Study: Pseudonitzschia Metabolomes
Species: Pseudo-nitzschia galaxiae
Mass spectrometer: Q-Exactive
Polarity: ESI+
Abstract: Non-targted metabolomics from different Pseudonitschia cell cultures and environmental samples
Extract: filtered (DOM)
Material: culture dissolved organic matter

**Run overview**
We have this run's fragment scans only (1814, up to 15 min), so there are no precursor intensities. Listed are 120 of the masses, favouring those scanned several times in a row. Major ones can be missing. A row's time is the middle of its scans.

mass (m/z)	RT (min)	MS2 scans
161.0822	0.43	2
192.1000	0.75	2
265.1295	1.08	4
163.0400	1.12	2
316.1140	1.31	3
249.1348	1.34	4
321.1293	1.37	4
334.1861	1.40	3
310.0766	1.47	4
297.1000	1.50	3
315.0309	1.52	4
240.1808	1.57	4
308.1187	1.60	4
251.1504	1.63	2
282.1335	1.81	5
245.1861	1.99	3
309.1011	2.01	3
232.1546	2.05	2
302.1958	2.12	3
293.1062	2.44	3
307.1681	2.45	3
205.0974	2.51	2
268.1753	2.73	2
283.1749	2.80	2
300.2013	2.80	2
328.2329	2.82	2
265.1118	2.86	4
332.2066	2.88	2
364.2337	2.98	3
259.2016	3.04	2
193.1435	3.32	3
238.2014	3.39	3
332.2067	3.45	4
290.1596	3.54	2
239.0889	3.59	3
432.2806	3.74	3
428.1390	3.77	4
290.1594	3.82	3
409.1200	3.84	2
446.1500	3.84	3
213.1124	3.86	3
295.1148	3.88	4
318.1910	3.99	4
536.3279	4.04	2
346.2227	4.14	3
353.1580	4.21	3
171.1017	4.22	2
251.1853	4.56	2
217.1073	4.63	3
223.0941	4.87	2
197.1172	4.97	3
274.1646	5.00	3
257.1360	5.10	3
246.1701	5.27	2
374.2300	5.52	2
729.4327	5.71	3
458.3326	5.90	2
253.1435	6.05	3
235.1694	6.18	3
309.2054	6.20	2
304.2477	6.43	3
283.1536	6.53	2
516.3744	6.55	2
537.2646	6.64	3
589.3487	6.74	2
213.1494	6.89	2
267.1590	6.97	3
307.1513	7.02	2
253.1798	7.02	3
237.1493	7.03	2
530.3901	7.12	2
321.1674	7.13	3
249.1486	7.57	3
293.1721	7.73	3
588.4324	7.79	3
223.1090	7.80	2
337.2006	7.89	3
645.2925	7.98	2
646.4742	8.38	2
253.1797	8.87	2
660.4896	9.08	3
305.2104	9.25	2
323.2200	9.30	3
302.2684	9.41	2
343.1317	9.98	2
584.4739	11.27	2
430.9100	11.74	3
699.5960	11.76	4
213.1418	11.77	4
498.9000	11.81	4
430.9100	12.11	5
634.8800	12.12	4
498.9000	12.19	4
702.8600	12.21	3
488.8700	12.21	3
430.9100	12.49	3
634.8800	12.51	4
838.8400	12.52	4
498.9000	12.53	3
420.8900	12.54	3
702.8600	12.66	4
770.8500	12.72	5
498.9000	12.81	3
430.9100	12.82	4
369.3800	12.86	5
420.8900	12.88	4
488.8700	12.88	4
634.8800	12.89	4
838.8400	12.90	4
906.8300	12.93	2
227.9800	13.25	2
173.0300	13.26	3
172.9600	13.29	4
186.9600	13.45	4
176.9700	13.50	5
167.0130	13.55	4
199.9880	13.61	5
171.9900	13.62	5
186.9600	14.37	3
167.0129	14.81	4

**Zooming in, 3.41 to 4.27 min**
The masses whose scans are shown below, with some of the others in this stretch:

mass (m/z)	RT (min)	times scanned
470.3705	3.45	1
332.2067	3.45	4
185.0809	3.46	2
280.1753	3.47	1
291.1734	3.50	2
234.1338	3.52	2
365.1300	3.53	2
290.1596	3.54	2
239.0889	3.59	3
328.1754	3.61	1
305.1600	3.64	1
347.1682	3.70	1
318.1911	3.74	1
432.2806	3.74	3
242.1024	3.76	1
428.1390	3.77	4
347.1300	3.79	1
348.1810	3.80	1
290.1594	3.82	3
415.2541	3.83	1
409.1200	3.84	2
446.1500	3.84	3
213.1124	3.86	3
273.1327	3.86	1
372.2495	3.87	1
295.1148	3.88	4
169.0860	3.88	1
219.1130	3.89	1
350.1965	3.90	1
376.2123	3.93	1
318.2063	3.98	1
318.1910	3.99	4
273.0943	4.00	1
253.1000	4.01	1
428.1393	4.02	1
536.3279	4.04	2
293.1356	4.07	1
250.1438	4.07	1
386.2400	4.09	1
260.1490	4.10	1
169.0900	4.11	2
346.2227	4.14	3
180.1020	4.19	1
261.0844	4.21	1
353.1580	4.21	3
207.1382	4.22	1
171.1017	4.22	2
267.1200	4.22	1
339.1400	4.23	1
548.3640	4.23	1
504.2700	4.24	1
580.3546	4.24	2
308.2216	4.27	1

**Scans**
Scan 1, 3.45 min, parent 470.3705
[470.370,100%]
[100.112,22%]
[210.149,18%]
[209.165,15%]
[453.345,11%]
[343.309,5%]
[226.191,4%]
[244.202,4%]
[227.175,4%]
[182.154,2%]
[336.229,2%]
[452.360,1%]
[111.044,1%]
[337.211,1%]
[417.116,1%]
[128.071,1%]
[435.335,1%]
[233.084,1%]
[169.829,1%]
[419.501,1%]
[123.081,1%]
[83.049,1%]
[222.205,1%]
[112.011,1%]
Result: C24H48N5O4+; most likely C24H47N5O4 as [M+H]+. No structure assigned. (p = 0.97).
Assigned peaks:
83.049 = C5H7O+
100.112 = C6H14N+
111.044 = C6H7O2+
123.081 = C8H11O+
128.071 = C6H10NO2+
182.154 = C11H20NO+
209.165 = C12H21N2O+
210.149 = C12H20NO2+
226.191 = C12H24N3O+
227.175 = C12H23N2O2+
244.202 = C12H26N3O2+
452.360 = C24H46N5O3+
453.345 = C24H45N4O4+
470.370 = C24H48N5O4+ precursor

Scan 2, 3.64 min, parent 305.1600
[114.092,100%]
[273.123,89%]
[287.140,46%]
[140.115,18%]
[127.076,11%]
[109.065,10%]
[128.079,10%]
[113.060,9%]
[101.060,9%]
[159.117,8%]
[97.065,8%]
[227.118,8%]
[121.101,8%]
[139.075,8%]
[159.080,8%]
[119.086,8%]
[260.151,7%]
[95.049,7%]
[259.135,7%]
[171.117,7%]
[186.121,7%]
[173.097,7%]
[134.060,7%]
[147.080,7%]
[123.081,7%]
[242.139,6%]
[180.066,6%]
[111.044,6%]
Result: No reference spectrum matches. No formula scored well. Fragments with one fitting formula: 127.076 C7H11O2+, 123.081 C8H11O+, 121.101 C9H13+, 114.092 C6H12NO+, 113.060 C6H9O2+, 111.044 C6H7O2+, 109.065 C7H9O+, 101.060 C5H9O2+, 97.065 C6H9O+, 95.049 C6H7O+.

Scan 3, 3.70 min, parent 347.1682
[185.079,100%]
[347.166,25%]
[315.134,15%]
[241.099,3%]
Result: Ion formula probably C14H28NaO8+. Another ion of the same compound would help confirm this. (p = 0.54).
Assigned peaks:
185.079 = C7H14NaO4+
347.166 = C14H28NaO8+ precursor

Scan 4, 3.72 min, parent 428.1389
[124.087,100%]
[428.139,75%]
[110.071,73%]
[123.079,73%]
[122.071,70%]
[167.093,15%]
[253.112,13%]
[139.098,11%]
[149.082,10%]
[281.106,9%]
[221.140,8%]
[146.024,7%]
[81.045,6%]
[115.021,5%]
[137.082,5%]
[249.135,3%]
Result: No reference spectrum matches. Tentative formulas, best first: C20H22N5O4S+, score 0.51. If right, neutral C20H21N5O4S, [M+H]+. Under C20H22N5O4S+: peaks explained: 281.106 C12H17N4O2S+, 253.112 C11H17N4OS+, 167.093 C7H11N4O+, 149.082 C7H9N4+, 139.098 C6H11N4+, 137.082 C6H9N4+, 124.087 C6H10N3+, 122.071 C6H8N3+, 115.021 C5H7OS+, 110.071 C5H8N3+, 81.045 C4H5N2+.

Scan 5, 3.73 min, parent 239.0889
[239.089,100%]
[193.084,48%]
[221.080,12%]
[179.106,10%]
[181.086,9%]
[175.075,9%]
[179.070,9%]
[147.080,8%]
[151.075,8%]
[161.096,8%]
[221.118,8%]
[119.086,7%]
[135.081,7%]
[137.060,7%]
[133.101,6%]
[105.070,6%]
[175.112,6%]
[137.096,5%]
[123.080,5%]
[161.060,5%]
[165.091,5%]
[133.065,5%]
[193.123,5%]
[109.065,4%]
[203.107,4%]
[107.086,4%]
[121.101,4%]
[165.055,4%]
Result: C10H16NaO5+; most likely C10H16O5 as [M+Na]+. No structure assigned. (p = 0.91).
Assigned peaks:
105.070 = C8H9+
107.086 = C8H11+
109.065 = C7H9O+
119.086 = C9H11+
121.101 = C9H13+
123.080 = C8H11O+
133.065 = C9H9O+
135.081 = C9H11O+
137.060 = C8H9O2+
137.096 = C9H13O+
147.080 = C10H11O+
151.075 = C9H11O2+
161.060 = C10H9O2+
165.055 = C9H9O3+
165.091 = C10H13O2+
179.070 = C10H11O3+
181.086 = C10H13O3+
193.084 = C9H14NaO3+
239.089 = C10H16NaO5+ precursor

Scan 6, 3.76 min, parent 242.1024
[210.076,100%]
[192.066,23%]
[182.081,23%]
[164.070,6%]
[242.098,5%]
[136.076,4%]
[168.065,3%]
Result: C11H16NO5+; most likely C11H15NO5 as [M+H]+. No structure assigned. (p = 0.89).
Assigned peaks:
136.076 = C8H10NO+
164.070 = C9H10NO2+
182.081 = C9H12NO3+
192.066 = C10H10NO3+
210.076 = C10H12NO4+

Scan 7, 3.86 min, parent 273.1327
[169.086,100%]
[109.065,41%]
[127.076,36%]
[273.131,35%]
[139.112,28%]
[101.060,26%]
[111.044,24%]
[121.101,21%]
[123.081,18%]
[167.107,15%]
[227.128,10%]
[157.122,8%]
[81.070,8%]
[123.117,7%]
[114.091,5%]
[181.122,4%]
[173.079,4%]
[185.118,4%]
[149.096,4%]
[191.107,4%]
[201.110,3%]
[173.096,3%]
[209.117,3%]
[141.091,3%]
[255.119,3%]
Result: The ion is C13H21O6+. (p = 0.99).
Assigned peaks:
81.070 = C6H9+
101.060 = C5H9O2+
109.065 = C7H9O+
111.044 = C6H7O2+
121.101 = C9H13+
123.081 = C8H11O+
123.117 = C9H15+
127.076 = C7H11O2+
139.112 = C9H15O+
157.122 = C9H17O2+
167.107 = C10H15O2+
169.086 = C9H13O3+
181.122 = C11H17O2+
227.128 = C12H19O4+
273.131 = C13H21O6+ precursor

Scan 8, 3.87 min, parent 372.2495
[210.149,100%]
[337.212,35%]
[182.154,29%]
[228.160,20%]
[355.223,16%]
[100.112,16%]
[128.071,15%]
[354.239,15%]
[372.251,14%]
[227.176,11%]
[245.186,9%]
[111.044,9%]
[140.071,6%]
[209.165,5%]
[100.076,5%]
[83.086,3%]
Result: C18H34N3O5+; most likely C18H33N3O5 as [M+H]+. No structure assigned. (p = 0.76).
Assigned peaks:
100.076 = C5H10NO+
100.112 = C6H14N+
111.044 = C6H7O2+
128.071 = C6H10NO2+
140.071 = C7H10NO2+
182.154 = C11H20NO+
209.165 = C12H21N2O+
210.149 = C12H20NO2+
227.176 = C12H23N2O2+
228.160 = C12H22NO3+
245.186 = C12H25N2O3+
337.212 = C18H29N2O4+
354.239 = C18H32N3O4+
355.223 = C18H31N2O5+
372.251 = C18H34N3O5+ precursor

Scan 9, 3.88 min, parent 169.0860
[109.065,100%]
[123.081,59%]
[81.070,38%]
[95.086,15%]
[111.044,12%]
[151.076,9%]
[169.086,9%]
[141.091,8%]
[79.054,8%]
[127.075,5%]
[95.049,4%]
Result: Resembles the [M+H-H2O]+ spectrum of 3-hydroxy-4,6-nonadienoic acid (CCC=CC=CC(O)CC(=O)O, m/z 153.0910); the precursor differs by +O. Ion formula C9H13O3+. The formula is firmer than the structure.
Assigned peaks:
79.054 = C6H7+
81.070 = C6H9+
95.049 = C6H7O+
109.065 = C7H9O+
111.044 = C6H7O2+
123.081 = C8H11O+
127.075 = C7H11O2+
151.076 = C9H11O2+
169.086 = C9H13O3+ precursor

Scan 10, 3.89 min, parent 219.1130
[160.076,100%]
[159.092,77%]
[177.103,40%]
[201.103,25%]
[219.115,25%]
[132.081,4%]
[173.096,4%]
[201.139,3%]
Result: Level 3: related to the [M+H]+ ion of C5:0 Serotonin, CCCCC(=O)NCCc1c[nH]c2ccc(O)cc12, with -C3H6 (-42.0470 Da). Likely C12H14N2O2, observed as [M+H]+. The formula is firmer than the structure.
Assigned peaks:
132.081 = C9H10N+
159.092 = C10H11N2+
160.076 = C10H10NO+
177.103 = C10H13N2O+
201.103 = C12H13N2O+
219.115 = C12H15N2O2+ precursor

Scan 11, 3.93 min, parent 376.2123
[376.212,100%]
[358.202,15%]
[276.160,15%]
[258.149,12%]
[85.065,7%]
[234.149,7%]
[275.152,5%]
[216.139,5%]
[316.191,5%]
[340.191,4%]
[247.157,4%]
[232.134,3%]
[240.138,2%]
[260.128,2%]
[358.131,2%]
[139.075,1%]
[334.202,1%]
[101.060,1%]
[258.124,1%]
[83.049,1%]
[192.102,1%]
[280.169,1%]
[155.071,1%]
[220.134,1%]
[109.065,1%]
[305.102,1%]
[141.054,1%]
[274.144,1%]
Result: The ion is C21H30NO5+. (p = 0.97).
Assigned peaks:
83.049 = C5H7O+
85.065 = C5H9O+
101.060 = C5H9O2+
109.065 = C7H9O+
139.075 = C8H11O2+
141.054 = C7H9O3+
155.071 = C8H11O3+
192.102 = C11H14NO2+
216.139 = C14H18NO+
220.134 = C13H18NO2+
232.134 = C14H18NO2+
234.149 = C14H20NO2+
240.138 = C16H18NO+
247.157 = C15H21NO2+•
258.149 = C16H20NO2+
260.128 = C15H18NO3+
274.144 = C16H20NO3+
275.152 = C16H21NO3+•
276.160 = C16H22NO3+
280.169 = C19H22NO+
316.191 = C19H26NO3+
334.202 = C19H28NO4+
340.191 = C21H26NO3+
358.202 = C21H28NO4+
376.212 = C21H30NO5+ precursor

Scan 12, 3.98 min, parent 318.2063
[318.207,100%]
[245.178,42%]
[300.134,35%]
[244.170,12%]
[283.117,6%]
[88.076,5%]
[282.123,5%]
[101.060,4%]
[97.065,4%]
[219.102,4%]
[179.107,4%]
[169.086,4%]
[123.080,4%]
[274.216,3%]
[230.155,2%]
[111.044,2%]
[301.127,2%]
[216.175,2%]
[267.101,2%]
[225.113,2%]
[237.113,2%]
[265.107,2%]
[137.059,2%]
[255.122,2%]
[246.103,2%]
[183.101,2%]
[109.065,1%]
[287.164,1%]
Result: The ion is C19H28NO3+. (p = 0.96).
Assigned peaks:
88.076 = C4H10NO+
97.065 = C6H9O+
101.060 = C5H9O2+
111.044 = C6H7O2+
123.080 = C8H11O+
169.086 = C9H13O3+
179.107 = C11H15O2+
216.175 = C15H22N+
219.102 = C13H15O3+
230.155 = C15H20NO+
244.170 = C16H22NO+
245.178 = C16H23NO+•
274.216 = C18H28NO+
318.207 = C19H28NO3+ precursor

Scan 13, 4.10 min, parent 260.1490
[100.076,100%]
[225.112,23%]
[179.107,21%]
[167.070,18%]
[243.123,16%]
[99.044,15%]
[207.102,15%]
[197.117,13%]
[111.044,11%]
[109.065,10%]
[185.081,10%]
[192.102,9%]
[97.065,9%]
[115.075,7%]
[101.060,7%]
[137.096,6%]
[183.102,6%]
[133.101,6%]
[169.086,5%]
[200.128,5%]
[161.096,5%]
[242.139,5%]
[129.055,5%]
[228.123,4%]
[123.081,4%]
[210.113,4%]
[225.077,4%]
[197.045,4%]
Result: The ion is C12H22NO5+. (p = 0.98).
Assigned peaks:
97.065 = C6H9O+
99.044 = C5H7O2+
101.060 = C5H9O2+
109.065 = C7H9O+
111.044 = C6H7O2+
115.075 = C6H11O2+
129.055 = C6H9O3+
133.101 = C10H13+
137.096 = C9H13O+
161.096 = C11H13O+
167.070 = C9H11O3+
169.086 = C9H13O3+
179.107 = C11H15O2+
183.102 = C10H15O3+
185.081 = C9H13O4+
192.102 = C11H14NO2+
197.117 = C11H17O3+
200.128 = C10H18NO3+
207.102 = C12H15O3+
225.112 = C12H17O4+
228.123 = C11H18NO4+
242.139 = C12H20NO4+
243.123 = C12H19O5+

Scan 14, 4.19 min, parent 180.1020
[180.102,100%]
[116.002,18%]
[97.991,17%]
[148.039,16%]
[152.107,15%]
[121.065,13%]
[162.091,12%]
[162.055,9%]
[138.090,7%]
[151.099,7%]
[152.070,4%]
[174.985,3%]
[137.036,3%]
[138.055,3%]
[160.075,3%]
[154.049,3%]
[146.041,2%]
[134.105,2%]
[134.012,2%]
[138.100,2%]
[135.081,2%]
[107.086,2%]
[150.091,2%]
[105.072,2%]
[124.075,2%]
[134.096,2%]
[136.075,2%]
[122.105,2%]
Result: The ion is C10H14NO2+.

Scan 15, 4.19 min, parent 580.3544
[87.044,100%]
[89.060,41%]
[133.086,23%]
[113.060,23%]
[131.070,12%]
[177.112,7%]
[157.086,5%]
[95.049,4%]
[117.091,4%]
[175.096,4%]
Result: Ion formula probably C24H54NO14+. (p = 0.66).
Assigned peaks:
87.044 = C4H7O2+
89.060 = C4H9O2+
95.049 = C6H7O+
113.060 = C6H9O2+
117.091 = C6H13O2+
131.070 = C6H11O3+
133.086 = C6H13O3+
157.086 = C8H13O3+
175.096 = C8H15O4+
177.112 = C8H17O4+
Ranked candidates for C24H50O14 [M+NH4]+:
OCCOCCOCCOCCOCCOCCOCCOCCOCCOCCOCCOCCOO (20%)
OCCOCCOCCOCCOCCOCCOOCCOCCOCCOCCOCCOCCO (4%)
not listed (76%)

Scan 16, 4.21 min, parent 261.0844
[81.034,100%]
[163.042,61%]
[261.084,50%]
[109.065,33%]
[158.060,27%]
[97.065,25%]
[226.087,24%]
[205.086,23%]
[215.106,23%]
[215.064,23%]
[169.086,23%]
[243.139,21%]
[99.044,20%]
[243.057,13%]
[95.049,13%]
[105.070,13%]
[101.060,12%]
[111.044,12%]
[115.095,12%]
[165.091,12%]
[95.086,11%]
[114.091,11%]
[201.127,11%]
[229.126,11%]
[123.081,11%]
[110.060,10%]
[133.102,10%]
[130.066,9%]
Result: C11H14N2NaO4+; most likely C11H14N2O4 as [M+Na]+. No structure assigned. Another ion of the same compound would help confirm this. (p = 0.84).
Assigned peaks:
81.034 = C5H5O+
95.049 = C6H7O+
95.086 = C7H11+
97.065 = C6H9O+
99.044 = C5H7O2+
101.060 = C5H9O2+
105.070 = C8H9+
109.065 = C7H9O+
110.060 = C6H8NO+
111.044 = C6H7O2+
114.091 = C6H12NO+
123.081 = C8H11O+
130.066 = C9H8N+
133.102 = C10H13+
158.060 = C10H8NO+
165.091 = C10H13O2+
169.086 = C9H13O3+
261.084 = C11H14N2NaO4+ precursor

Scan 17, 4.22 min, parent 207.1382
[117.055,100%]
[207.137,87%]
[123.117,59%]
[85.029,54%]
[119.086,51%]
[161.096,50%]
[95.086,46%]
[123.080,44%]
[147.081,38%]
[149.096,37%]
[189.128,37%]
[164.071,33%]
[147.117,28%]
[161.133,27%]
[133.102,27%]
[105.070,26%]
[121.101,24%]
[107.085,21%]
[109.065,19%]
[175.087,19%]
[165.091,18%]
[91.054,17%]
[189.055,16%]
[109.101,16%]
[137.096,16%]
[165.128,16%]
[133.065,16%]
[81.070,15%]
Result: The ion is C13H19O2+. (p = 0.99).
Assigned peaks:
81.070 = C6H9+
85.029 = C4H5O2+
91.054 = C7H7+
95.086 = C7H11+
105.070 = C8H9+
107.085 = C8H11+
109.065 = C7H9O+
109.101 = C8H13+
119.086 = C9H11+
121.101 = C9H13+
123.080 = C8H11O+
123.117 = C9H15+
133.065 = C9H9O+
133.102 = C10H13+
137.096 = C9H13O+
147.081 = C10H11O+
147.117 = C11H15+
149.096 = C10H13O+
161.096 = C11H13O+
161.133 = C12H17+
165.091 = C10H13O2+
165.128 = C11H17O+
189.128 = C13H17O+
207.137 = C13H19O2+ precursor
Ranked candidates for C13H18O2 [M+H]+:
CC1=C(C(=O)C=CCO)C(C)(C)CC=C1 (8%)
CC(=O)C=C(O)C1=C(C)C=CCC1(C)C (8%)
not listed (84%)

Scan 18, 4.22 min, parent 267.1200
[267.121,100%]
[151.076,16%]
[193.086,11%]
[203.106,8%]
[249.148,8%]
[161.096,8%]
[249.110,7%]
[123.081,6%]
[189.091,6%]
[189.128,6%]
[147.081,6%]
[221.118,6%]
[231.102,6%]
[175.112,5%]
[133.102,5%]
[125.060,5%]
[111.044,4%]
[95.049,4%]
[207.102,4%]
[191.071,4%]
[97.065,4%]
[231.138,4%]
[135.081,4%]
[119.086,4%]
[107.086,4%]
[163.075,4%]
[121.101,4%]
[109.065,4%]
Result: Ion formula probably C12H20NaO5+. The call may need more than this one scan. (p = 0.57).
Assigned peaks:
95.049 = C6H7O+
97.065 = C6H9O+
107.086 = C8H11+
109.065 = C7H9O+
111.044 = C6H7O2+
119.086 = C9H11+
121.101 = C9H13+
123.081 = C8H11O+
125.060 = C7H9O2+
133.102 = C10H13+
135.081 = C9H11O+
147.081 = C10H11O+
151.076 = C9H11O2+
161.096 = C11H13O+
163.075 = C10H11O2+
175.112 = C12H15O+
189.091 = C12H13O2+
193.086 = C11H13O3+
207.102 = C12H15O3+
249.110 = C12H18NaO4+
267.121 = C12H20NaO5+ precursor

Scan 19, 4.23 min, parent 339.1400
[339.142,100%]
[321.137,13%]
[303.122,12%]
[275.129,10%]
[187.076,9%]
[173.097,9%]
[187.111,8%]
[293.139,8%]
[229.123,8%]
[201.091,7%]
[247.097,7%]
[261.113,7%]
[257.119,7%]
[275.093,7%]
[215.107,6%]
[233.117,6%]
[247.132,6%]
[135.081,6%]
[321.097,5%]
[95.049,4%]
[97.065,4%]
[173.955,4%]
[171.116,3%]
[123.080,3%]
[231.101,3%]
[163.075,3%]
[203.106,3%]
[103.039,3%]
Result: Reads as calcium adduct ion (CaC17H28O2Cl+). (p = 0.63)

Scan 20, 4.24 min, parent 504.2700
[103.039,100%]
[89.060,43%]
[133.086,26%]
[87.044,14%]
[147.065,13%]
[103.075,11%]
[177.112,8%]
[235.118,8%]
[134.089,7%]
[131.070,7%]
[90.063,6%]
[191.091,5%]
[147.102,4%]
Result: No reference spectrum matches. Tentative formulas, best first: C26H38N3O7+, score 0.32. Fragments with one fitting formula: 147.065 C6H11O4+, 133.086 C6H13O3+, 131.070 C6H11O3+, 103.075 C5H11O2+, 103.039 C4H7O3+, 89.060 C4H9O2+, 87.044 C4H7O2+.

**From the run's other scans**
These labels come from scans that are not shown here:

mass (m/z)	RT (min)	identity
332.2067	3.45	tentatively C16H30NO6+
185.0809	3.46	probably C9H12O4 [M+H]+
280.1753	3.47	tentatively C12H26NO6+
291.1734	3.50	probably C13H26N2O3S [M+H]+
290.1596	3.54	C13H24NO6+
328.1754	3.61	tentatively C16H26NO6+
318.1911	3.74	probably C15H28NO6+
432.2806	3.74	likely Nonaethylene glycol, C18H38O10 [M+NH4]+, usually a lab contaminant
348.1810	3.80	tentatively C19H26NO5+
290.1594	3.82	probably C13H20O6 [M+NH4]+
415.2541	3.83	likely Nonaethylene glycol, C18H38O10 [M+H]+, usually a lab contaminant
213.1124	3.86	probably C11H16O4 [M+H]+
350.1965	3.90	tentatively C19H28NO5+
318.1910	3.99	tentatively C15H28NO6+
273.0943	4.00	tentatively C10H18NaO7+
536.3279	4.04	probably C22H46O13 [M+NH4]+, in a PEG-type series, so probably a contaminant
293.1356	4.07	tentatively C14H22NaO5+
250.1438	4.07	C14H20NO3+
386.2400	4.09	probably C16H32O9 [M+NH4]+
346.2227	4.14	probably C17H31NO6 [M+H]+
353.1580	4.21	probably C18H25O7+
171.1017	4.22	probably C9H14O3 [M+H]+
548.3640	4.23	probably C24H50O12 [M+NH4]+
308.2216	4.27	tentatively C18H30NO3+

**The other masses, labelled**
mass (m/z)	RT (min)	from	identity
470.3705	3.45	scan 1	probably C24H47N5O4 [M+H]+
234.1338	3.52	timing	probably [M+NH4]+ of the molecule that gives 239.0889 (C10H16O5)
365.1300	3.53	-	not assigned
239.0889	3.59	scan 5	probably C10H16O5 [M+Na]+
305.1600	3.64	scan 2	not assigned
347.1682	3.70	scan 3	tentatively C14H28NaO8+
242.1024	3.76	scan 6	probably C11H15NO5 [M+H]+
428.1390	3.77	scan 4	not assigned
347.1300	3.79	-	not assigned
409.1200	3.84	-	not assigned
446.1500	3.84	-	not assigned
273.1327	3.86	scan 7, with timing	probably [M+H]+ of the molecule that gives 290.1594 (C13H20O6)
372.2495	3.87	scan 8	probably C18H33N3O5 [M+H]+
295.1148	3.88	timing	probably [M+Na]+ of the molecule that gives 290.1594 (C13H20O6)
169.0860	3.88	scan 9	C9H13O3+
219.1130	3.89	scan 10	probably C12H14N2O2 [M+H]+
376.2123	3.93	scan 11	C21H30NO5+
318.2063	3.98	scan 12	C19H28NO3+
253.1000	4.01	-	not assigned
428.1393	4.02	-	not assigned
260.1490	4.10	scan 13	C12H22NO5+
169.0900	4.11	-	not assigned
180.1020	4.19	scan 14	probably C10H14NO2+
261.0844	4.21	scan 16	probably C11H14N2O4 [M+Na]+
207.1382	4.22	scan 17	C13H19O2+
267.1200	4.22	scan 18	tentatively C12H20NaO5+
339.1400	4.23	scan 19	probably a calcium adduct ion
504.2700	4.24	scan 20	not assigned
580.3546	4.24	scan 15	tentatively C24H54NO14+, in a PEG-type series, so probably a contaminant

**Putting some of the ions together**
- At 3.59 min, 2 masses probably come from one molecule, C10H16O5: 239.0889 [M+Na]+ and 234.1338 [M+NH4]+.
- At 3.82 min, 3 masses probably come from one molecule, C13H20O6: 290.1594 [M+NH4]+, 273.1327 [M+H]+ and 295.1148 [M+Na]+.